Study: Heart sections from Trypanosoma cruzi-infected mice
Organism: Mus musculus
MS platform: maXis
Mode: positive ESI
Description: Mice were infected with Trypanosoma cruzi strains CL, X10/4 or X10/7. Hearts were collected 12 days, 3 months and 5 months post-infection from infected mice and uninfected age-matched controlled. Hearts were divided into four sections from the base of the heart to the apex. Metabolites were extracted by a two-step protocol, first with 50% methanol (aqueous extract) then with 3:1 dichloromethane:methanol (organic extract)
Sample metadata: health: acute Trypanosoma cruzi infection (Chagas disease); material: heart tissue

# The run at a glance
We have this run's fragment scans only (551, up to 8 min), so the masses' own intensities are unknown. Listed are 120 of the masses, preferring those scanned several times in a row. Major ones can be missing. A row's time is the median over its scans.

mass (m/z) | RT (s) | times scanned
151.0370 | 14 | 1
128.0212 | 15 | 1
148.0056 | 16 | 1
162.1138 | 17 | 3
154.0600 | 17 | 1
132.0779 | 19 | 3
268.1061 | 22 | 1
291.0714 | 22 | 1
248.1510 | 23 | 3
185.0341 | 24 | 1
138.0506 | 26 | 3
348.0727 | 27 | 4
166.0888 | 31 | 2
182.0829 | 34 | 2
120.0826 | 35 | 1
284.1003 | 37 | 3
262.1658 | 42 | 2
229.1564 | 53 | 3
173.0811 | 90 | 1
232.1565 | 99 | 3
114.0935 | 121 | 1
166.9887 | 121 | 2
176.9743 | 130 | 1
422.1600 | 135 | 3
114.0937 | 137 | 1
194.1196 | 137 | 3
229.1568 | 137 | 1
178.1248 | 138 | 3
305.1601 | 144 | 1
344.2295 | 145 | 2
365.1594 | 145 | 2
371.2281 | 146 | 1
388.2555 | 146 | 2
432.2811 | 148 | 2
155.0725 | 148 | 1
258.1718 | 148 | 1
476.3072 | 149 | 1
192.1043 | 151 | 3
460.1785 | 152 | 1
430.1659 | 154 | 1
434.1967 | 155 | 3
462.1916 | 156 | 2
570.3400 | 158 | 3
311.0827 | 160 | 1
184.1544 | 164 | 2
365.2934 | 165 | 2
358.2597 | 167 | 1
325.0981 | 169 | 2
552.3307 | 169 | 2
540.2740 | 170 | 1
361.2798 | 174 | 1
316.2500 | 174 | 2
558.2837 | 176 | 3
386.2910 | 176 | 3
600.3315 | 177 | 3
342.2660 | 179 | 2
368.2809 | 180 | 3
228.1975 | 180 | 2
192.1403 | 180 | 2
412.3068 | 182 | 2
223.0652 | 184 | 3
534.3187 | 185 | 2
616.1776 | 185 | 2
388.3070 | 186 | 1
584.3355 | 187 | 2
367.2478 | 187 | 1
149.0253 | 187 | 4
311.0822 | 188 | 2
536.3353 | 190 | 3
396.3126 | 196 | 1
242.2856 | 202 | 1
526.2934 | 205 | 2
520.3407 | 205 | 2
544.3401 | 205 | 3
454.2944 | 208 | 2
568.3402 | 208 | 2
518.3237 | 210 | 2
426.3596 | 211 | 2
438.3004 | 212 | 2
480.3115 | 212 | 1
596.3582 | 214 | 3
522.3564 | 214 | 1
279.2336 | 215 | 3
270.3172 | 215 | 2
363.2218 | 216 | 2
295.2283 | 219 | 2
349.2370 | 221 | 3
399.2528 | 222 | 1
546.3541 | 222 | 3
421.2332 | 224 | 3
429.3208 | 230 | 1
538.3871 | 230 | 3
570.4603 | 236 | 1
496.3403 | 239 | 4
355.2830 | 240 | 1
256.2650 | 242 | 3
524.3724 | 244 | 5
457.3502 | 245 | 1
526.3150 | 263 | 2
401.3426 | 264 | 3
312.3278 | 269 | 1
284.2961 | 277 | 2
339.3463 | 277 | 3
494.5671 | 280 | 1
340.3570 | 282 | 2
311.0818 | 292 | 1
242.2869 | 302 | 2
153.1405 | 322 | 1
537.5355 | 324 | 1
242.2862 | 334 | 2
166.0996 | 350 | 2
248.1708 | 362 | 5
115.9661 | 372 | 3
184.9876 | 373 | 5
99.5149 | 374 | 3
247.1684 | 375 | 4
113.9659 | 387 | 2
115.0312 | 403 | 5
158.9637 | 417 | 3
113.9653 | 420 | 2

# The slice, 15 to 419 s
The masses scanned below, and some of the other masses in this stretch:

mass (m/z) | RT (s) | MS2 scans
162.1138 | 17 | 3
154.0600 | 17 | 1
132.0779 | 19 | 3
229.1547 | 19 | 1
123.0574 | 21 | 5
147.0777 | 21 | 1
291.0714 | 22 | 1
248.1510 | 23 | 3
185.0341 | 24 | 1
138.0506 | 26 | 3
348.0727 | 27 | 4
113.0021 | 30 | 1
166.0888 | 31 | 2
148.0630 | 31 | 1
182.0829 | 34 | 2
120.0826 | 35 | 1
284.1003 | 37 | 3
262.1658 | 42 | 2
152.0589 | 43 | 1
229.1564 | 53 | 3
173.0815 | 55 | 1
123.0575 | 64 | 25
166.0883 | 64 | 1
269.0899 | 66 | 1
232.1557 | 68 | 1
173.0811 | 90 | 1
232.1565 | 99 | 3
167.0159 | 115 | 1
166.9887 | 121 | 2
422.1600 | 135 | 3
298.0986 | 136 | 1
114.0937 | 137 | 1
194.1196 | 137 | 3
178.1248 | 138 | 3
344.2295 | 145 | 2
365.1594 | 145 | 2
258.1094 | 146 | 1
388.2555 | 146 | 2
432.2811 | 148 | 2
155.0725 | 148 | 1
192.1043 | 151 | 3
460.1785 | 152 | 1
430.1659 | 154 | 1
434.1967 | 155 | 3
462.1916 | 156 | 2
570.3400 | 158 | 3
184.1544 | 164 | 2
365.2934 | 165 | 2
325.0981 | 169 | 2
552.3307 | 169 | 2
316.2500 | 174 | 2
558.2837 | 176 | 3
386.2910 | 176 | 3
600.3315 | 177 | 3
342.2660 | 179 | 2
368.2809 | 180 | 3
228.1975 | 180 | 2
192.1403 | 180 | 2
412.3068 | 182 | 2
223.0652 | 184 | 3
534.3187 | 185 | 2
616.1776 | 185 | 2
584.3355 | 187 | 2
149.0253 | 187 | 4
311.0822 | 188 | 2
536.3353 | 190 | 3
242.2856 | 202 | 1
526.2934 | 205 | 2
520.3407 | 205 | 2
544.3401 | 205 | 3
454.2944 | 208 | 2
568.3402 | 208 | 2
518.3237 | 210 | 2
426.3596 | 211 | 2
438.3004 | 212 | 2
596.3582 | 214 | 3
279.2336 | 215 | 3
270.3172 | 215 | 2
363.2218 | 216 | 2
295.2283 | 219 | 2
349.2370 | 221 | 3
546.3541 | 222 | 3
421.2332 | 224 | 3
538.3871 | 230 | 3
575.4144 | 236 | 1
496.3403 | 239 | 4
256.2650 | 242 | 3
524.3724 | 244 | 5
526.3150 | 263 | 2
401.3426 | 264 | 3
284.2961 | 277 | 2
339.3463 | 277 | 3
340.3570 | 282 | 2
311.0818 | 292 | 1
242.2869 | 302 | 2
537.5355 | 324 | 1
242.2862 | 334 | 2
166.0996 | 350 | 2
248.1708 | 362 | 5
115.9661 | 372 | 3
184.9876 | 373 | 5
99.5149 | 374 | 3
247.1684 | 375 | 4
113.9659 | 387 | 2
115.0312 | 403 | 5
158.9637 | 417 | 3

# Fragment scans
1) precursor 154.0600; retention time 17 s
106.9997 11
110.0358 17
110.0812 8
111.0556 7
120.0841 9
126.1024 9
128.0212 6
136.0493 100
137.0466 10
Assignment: C6H8N3O2+; most likely C6H7N3O2 as [M+H]+. No structure assigned. A better scan would help confirm this. (p = 0.84).
Fragment ions: 136.0493 C6H6N3O+ loss of H2O; 111.0556 C5H7N2O+ loss of HNCO; 110.0358 C4H4N3O+ loss of C2H4O

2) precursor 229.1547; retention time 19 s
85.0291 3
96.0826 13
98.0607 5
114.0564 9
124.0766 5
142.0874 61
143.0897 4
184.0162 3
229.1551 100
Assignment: [M]+ of C11H21N2O3; best candidate, uncertain: Tmap, CC(C(=O)N1CCCC1C(=O)[O-])[N+](C)(C)C. (p = 0.68).
Candidates, with the chance of each: Tmap, CC(C(=O)N1CCCC1C(=O)[O-])[N+](C)(C)C as [M]+, p=0.68; C[N+](C)(C)CCC(=O)N1CCCC1C(=O)O as [M]+ (in silico), p=0.03; not listed, p=0.29
Fragment ions: 229.1551 precursor; 142.0874 C7H12NO2+ loss of C4H9NO; 124.0766 C7H10NO+; 114.0564 C5H8NO2+; 98.0607 C5H8NO+; 85.0291 C4H5O2+

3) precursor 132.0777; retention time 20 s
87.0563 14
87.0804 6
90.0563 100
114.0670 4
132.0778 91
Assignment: [M+H]+ of C4H9N3O2; best candidate, uncertain: Creatine, CN(CC(=O)O)C(=N)N. A better scan would help confirm this. (p = 0.55).
Candidates for C4H9N3O2 [M+H]+, with the chance of each: Creatine, CN(CC(=O)O)C(=N)N, p=0.55; not listed, p=0.45
Fragment ions: 132.0778 precursor; 114.0670 C4H8N3O+ loss of H2O; 90.0563 C3H8NO2+ loss of CH2N2; 87.0563 C3H7N2O+ loss of CH3NO

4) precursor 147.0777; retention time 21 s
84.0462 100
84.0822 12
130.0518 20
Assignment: Ion formula C5H11N2O3+; adduct and structure open. A better scan would help confirm this. Some main peaks are unassigned, so the spectrum may be mixed.

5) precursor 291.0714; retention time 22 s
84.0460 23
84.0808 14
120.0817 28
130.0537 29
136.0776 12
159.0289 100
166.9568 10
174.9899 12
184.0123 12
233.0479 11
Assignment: [M+Na]+ of C10H12N4O5; best candidate, uncertain: Inosine, O=c1nc[nH]c2c1ncn2C1OC(CO)C(O)C1O. A better scan would help confirm this. (p = 0.69).
Candidates for C10H12N4O5 [M+Na]+, with the chance of each: Inosine, O=c1nc[nH]c2c1ncn2C1OC(CO)C(O)C1O, p=0.69; Allopurinol riboside, OCC1OC(n2ncc3c(O)ncnc32)C(O)C1O, p=0.04; not listed, p=0.27
Fragment ions: 120.0817 C8H10N+; 84.0808 C5H10N+; 84.0460 C4H6NO+

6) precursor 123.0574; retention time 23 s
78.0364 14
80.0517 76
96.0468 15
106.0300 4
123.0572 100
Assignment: Tentative composition C4H12O2P+. Possibly formed in the source. Some main peaks are unassigned, so the spectrum may be mixed.

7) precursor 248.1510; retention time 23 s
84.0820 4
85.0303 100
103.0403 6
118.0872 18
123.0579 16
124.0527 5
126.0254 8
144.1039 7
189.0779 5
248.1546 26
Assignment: Tentative composition C11H22NO5+. A better scan would help confirm this. Some main peaks are unassigned, so the spectrum may be mixed.

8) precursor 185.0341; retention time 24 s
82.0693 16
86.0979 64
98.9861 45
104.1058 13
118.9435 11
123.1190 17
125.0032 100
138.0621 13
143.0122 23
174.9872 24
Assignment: No formula scored well. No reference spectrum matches.

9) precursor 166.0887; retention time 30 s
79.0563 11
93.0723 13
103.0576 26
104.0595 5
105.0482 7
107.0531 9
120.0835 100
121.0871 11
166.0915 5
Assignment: Precursor loses CH2O2 to 120.0835. Candidate ion formulas, none certain: C6H16NO2S+ 0.12. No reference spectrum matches.

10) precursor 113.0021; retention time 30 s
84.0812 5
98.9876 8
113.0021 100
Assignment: Reads as inorganic or metal-containing ion. A better scan would help confirm this. (p = 0.70)

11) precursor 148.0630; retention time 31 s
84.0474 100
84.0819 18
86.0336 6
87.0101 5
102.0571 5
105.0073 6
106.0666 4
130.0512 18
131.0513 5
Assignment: Precursor loses H2O to 130.0512, CH2O2 + H2O to 84.0474. Small ions: 84.0819 C5H10N+. Possible markers: 84.0819 (lysine or pipecolate immonium). No formula scored well. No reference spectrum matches.

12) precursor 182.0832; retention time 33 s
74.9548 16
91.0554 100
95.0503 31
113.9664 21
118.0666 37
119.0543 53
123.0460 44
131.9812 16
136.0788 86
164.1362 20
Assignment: Ion formula C9H12NO3+; adduct and structure open. A better scan would help confirm this. Some main peaks are unassigned, so the spectrum may be mixed.

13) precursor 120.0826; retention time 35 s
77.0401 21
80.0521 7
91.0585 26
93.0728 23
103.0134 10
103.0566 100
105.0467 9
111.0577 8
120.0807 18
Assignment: Precursor loses NH3 to 103.0566, HCN to 93.0728. No formula scored well. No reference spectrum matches.

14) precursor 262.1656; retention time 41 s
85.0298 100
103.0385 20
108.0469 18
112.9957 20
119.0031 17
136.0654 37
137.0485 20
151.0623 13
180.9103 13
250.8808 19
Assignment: Tentative composition C12H24NO5+. A better scan would help confirm this. Some main peaks are unassigned, so the spectrum may be mixed.

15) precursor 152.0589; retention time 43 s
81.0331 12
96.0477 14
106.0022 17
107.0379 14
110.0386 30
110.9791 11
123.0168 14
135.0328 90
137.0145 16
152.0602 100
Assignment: Precursor loses NH3 to 135.0328, CH3NO to 107.0379. No formula scored well. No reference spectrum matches.

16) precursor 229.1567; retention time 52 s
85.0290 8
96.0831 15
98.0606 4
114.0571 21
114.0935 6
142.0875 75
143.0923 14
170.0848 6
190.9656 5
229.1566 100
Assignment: C11H21N2O3+; most likely C11H20N2O3 as [M+H]+. No structure assigned. A better scan would help confirm this. (p = 0.75).
Fragment ions: 229.1566 precursor; 142.0875 C7H12NO2+ loss of C4H9NO; 98.0606 C5H8NO+; 85.0290 C4H5O2+

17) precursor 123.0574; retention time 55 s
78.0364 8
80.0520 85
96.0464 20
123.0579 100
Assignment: Precursor loses HCN to 96.0464, HNCO to 80.0520. No formula scored well. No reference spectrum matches.

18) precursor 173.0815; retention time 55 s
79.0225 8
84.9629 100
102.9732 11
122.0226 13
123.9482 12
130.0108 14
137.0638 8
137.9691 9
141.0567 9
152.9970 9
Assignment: Reads as inorganic or metal-containing ion. A better scan would help confirm this. (p = 0.75)

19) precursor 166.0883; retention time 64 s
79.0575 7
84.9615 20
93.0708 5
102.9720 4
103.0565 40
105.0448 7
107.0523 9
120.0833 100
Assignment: Precursor loses CH2O2 to 120.0833. Small ions: 93.0708 C7H9+. Candidate ion formulas, none certain: C6H16NO2S+ 0.11. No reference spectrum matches.

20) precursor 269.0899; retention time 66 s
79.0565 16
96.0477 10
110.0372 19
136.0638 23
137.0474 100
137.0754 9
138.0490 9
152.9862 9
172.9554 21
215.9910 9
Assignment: C10H13N4O5+; most likely C10H12N4O5 as [M+H]+. No structure assigned. (p = 0.89).
Candidates for C10H12N4O5 [M+H]+, with the chance of each: Allopurinol riboside, OCC1OC(n2ncc3c(O)ncnc32)C(O)C1O, p=0.33; Inosine, O=c1nc[nH]c2c1ncn2C1OC(CO)C(O)C1O, p=0.07; not listed, p=0.60

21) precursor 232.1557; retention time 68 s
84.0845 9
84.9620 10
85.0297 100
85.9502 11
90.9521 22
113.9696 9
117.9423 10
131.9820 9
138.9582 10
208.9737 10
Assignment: Ion formula C11H22NO4+; adduct and structure open. A better scan would help confirm this. (p = 0.96).
Fragment ions: 85.0297 C4H5O2+

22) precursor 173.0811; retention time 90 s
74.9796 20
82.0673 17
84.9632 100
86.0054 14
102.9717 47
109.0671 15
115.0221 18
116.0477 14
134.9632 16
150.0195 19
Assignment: Tentative composition C8H13O4+. Some main peaks are unassigned, so the spectrum may be mixed.

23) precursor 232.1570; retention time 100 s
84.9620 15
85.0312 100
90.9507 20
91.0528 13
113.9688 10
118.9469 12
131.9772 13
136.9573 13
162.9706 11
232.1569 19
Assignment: Ion formula C11H22NO4+; adduct and structure open. A better scan would help confirm this. Some main peaks are unassigned, so the spectrum may be mixed.

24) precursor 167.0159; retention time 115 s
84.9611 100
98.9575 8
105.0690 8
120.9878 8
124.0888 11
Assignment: Reads as inorganic or metal-containing ion. A better scan would help confirm this. (p = 0.67)

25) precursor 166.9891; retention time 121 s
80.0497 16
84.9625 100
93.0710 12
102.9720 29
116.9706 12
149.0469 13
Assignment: Reads as inorganic or metal-containing ion. A better scan would help confirm this. (p = 0.77)

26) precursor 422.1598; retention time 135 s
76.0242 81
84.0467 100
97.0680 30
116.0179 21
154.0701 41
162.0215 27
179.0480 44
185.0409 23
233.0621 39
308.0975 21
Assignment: Tentative composition C16H28N3O8S+. (p = 0.56).
Fragment ions: 308.0975 C15H18NO4S+; 233.0621 C13H13O2S+; 162.0215 C5H8NO3S+; 116.0179 C4H6NOS+

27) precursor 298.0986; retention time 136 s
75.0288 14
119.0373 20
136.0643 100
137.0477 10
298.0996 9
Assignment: Likely 5'-methylthioadenosine, CSCC1OC(n2cnc3c(N)ncnc32)C(O)C1O (C11H15N5O3S, [M+H]+). (p = 0.80).
Candidates for C11H15N5O3S [M+H]+, with the chance of each: 5'-methylthioadenosine, CSCC1OC(n2cnc3c(N)ncnc32)C(O)C1O, p=0.80; not listed, p=0.20

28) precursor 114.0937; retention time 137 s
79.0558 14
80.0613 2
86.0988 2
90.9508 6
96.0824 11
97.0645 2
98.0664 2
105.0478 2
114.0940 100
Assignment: Precursor loses H2O to 96.0824, CO to 86.0988, H2O + NH3 to 79.0558. Small ions: 96.0824 C6H10N+. No formula scored well. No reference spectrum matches.

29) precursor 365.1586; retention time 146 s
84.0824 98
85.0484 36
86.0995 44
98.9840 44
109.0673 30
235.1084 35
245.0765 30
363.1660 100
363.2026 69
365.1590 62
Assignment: Small ions: 84.0824 C5H10N+. Possible markers: 84.0824 (lysine or pipecolate immonium). No formula scored well. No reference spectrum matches.

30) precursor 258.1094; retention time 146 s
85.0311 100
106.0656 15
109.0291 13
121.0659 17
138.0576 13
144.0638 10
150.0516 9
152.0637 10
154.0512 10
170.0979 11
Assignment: Small ions: 106.0656 C7H8N+. No formula scored well. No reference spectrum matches.

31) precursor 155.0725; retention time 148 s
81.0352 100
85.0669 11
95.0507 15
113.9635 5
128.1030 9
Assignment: Precursor loses C2H4O2 to 95.0507. Small ions: 95.0507 C6H7O+, 81.0352 C5H5O+. No formula scored well. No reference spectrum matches.

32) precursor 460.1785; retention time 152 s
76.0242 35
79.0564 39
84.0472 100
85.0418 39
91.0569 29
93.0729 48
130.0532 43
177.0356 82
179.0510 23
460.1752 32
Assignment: Tentative composition C19H30N3O8S+. (p = 0.61).
Candidates for C19H29N3O8S [M+H]+, with the chance of each: CCC=CC=CC(CC(=O)O)SCC(NC(=O)CCC(N)C(=O)O)C(=O)NCC(=O)O (in silico), p=0.10; not listed, p=0.90
Fragment ions: 460.1752 precursor; 91.0569 C4H11S+

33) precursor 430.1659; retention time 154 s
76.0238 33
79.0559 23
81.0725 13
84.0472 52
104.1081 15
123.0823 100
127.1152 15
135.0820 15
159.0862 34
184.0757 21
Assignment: Tentative composition C18H28N3O7S+.

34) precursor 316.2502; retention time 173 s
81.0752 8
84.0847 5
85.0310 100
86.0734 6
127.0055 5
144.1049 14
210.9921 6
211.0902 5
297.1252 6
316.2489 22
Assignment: Tentative composition C17H34NO4+. Some main peaks are unassigned, so the spectrum may be mixed.

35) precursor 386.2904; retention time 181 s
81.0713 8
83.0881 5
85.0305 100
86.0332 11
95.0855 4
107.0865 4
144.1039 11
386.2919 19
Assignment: Tentative composition C21H40NO5+. A better scan would help confirm this. Some main peaks are unassigned, so the spectrum may be mixed.

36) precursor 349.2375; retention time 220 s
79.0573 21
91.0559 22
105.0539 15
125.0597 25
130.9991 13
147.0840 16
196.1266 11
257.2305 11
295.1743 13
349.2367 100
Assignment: Tentative composition C21H33O4+.

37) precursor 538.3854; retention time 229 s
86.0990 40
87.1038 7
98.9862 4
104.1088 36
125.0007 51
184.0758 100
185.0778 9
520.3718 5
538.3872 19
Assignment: A weak lead: LPC 19:0, C27H56NO7P, [M+H]+. (p = 0.53).
Fragment ions: 538.3872 precursor; 520.3718 C27H55NO6P+ loss of H2O; 184.0758 C12H10NO+; 125.0007 C2H6O4P+

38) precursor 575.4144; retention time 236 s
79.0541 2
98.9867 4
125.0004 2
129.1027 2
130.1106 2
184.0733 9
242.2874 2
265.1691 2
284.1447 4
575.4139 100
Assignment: No formula scored well. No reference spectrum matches.

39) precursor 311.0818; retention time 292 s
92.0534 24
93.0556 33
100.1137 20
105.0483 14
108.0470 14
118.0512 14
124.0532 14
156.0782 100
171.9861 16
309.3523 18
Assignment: Likely Sulfadimethoxine, COc1cc(NS(=O)(=O)c2ccc(N)cc2)nc(OC)n1 (C12H14N4O4S, [M+H]+). (p = 0.84). Class: Benzene and substituted derivatives.
Candidates for C12H14N4O4S [M+H]+, with the chance of each: Sulfadimethoxine, COc1cc(NS(=O)(=O)c2ccc(N)cc2)nc(OC)n1, p=0.84; sulphamoprine, COc1cc(OC)nc(NS(=O)(=O)c2ccc(N)cc2)n1, p=0.03; not listed, p=0.13
Fragment ions: 118.0512 C4H8NO3+; 108.0470 C3H10NOS+; 105.0483 C3H9N2S+; 93.0556 C3H9O3+; 92.0534 C3H10NS+

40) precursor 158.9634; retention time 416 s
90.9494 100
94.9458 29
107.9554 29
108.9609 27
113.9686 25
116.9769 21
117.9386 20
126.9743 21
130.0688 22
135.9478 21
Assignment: Reads as salt cluster ion. A better scan would help confirm this. (p = 0.78)

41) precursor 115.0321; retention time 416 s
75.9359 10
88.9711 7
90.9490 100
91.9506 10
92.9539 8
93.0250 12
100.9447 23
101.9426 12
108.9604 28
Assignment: Reads as inorganic or metal-containing ion. (p = 0.80)

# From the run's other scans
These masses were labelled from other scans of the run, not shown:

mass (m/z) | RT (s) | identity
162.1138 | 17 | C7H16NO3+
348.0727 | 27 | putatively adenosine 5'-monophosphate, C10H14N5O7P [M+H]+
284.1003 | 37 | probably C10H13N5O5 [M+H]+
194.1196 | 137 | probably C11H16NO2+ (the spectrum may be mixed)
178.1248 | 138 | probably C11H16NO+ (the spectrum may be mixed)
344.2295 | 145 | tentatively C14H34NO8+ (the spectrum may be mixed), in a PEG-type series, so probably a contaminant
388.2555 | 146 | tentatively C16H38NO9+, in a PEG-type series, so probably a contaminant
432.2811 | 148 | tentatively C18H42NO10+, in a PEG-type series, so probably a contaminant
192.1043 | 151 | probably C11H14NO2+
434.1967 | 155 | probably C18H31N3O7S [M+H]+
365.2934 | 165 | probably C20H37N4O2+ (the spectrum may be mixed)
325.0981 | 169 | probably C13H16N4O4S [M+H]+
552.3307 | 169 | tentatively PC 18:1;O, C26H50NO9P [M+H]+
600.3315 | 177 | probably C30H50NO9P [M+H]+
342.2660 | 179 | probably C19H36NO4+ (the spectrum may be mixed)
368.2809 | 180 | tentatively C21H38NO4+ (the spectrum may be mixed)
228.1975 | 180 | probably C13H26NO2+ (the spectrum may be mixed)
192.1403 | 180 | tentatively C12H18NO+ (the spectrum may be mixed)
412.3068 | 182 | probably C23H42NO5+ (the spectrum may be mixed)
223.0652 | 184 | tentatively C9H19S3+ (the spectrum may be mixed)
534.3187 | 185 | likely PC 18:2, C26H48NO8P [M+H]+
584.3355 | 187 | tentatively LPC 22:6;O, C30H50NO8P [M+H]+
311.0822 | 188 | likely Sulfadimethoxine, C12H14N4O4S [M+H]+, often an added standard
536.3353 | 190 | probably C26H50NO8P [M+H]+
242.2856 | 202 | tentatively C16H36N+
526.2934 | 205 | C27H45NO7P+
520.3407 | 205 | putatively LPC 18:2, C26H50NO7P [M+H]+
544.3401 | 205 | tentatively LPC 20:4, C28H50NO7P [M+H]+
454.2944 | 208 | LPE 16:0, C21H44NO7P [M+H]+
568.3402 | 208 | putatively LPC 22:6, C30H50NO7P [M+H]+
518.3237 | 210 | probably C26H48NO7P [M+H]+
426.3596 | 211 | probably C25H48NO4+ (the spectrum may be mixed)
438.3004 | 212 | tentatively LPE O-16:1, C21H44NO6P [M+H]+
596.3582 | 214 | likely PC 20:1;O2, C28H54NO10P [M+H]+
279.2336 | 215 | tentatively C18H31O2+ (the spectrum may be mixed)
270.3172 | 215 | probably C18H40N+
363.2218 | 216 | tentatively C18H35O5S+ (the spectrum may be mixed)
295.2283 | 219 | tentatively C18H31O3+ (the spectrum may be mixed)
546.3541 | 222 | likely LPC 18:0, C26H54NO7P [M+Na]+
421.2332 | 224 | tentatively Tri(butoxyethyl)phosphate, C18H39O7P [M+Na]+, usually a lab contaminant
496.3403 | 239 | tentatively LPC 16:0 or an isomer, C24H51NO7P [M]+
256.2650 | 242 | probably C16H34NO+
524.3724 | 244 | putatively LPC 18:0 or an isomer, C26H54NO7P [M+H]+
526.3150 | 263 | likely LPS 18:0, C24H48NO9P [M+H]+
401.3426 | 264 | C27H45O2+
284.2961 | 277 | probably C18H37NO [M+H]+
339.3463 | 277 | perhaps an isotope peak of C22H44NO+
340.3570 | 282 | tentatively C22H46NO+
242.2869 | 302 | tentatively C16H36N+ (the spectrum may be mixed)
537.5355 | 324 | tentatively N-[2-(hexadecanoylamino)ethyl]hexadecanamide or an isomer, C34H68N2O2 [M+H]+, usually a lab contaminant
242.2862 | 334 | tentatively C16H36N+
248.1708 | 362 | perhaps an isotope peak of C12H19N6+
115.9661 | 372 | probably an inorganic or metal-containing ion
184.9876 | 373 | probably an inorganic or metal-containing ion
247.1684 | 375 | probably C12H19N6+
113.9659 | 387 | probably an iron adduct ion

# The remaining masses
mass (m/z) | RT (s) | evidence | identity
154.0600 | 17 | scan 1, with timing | probably C6H7N3O2 [M+H]+, though it may just be [M+Na]+ of the molecule that gives 132.0779 (tentatively Creatine)
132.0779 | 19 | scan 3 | tentatively Creatine, C4H9N3O2 [M+H]+
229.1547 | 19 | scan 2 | tentatively Tmap, C11H21N2O3 [M]+
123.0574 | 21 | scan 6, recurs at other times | tentatively C4H12O2P+ (the spectrum may be mixed) (perhaps background, or a peak's tail)
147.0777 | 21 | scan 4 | probably C5H11N2O3+ (the spectrum may be mixed)
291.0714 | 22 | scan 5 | tentatively Inosine, C10H12N4O5 [M+Na]+
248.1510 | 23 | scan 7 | tentatively C11H22NO5+ (the spectrum may be mixed)
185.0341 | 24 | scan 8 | unlabelled
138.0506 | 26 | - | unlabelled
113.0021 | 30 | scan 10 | probably an inorganic or metal-containing ion
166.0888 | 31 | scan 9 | unlabelled
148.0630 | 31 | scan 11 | unlabelled
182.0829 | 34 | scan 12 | probably C9H12NO3+ (the spectrum may be mixed)
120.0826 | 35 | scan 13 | unlabelled
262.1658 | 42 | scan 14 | tentatively C12H24NO5+ (the spectrum may be mixed)
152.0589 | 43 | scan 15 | unlabelled
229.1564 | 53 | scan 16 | probably C11H20N2O3 [M+H]+
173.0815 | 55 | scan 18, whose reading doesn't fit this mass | unlabelled
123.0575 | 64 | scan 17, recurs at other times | unlabelled (perhaps background, or a peak's tail)
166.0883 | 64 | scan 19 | unlabelled
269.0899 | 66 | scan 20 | probably C10H12N4O5 [M+H]+
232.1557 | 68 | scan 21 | probably C11H22NO4+
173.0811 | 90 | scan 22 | tentatively C8H13O4+ (the spectrum may be mixed)
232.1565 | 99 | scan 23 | probably C11H22NO4+ (the spectrum may be mixed)
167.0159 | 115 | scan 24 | probably an inorganic or metal-containing ion
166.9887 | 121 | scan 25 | probably an inorganic or metal-containing ion
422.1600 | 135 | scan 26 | tentatively C16H28N3O8S+
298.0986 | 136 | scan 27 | likely 5'-methylthioadenosine, C11H15N5O3S [M+H]+
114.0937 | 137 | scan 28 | unlabelled
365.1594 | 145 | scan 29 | unlabelled
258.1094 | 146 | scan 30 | unlabelled
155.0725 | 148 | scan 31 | unlabelled
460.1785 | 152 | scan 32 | tentatively C19H30N3O8S+
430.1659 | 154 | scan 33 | tentatively C18H28N3O7S+
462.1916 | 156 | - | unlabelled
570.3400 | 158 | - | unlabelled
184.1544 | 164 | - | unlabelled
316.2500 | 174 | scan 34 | tentatively C17H34NO4+ (the spectrum may be mixed)
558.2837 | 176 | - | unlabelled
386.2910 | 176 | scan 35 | tentatively C21H40NO5+ (the spectrum may be mixed)
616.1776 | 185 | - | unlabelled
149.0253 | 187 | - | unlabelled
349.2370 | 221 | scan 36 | tentatively C21H33O4+
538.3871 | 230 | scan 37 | tentatively LPC 19:0, C27H56NO7P [M+H]+
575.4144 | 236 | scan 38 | unlabelled
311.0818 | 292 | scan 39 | likely Sulfadimethoxine, C12H14N4O4S [M+H]+, often an added standard
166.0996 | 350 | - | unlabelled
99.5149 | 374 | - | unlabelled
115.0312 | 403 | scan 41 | probably an inorganic or metal-containing ion
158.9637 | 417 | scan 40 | probably a salt cluster ion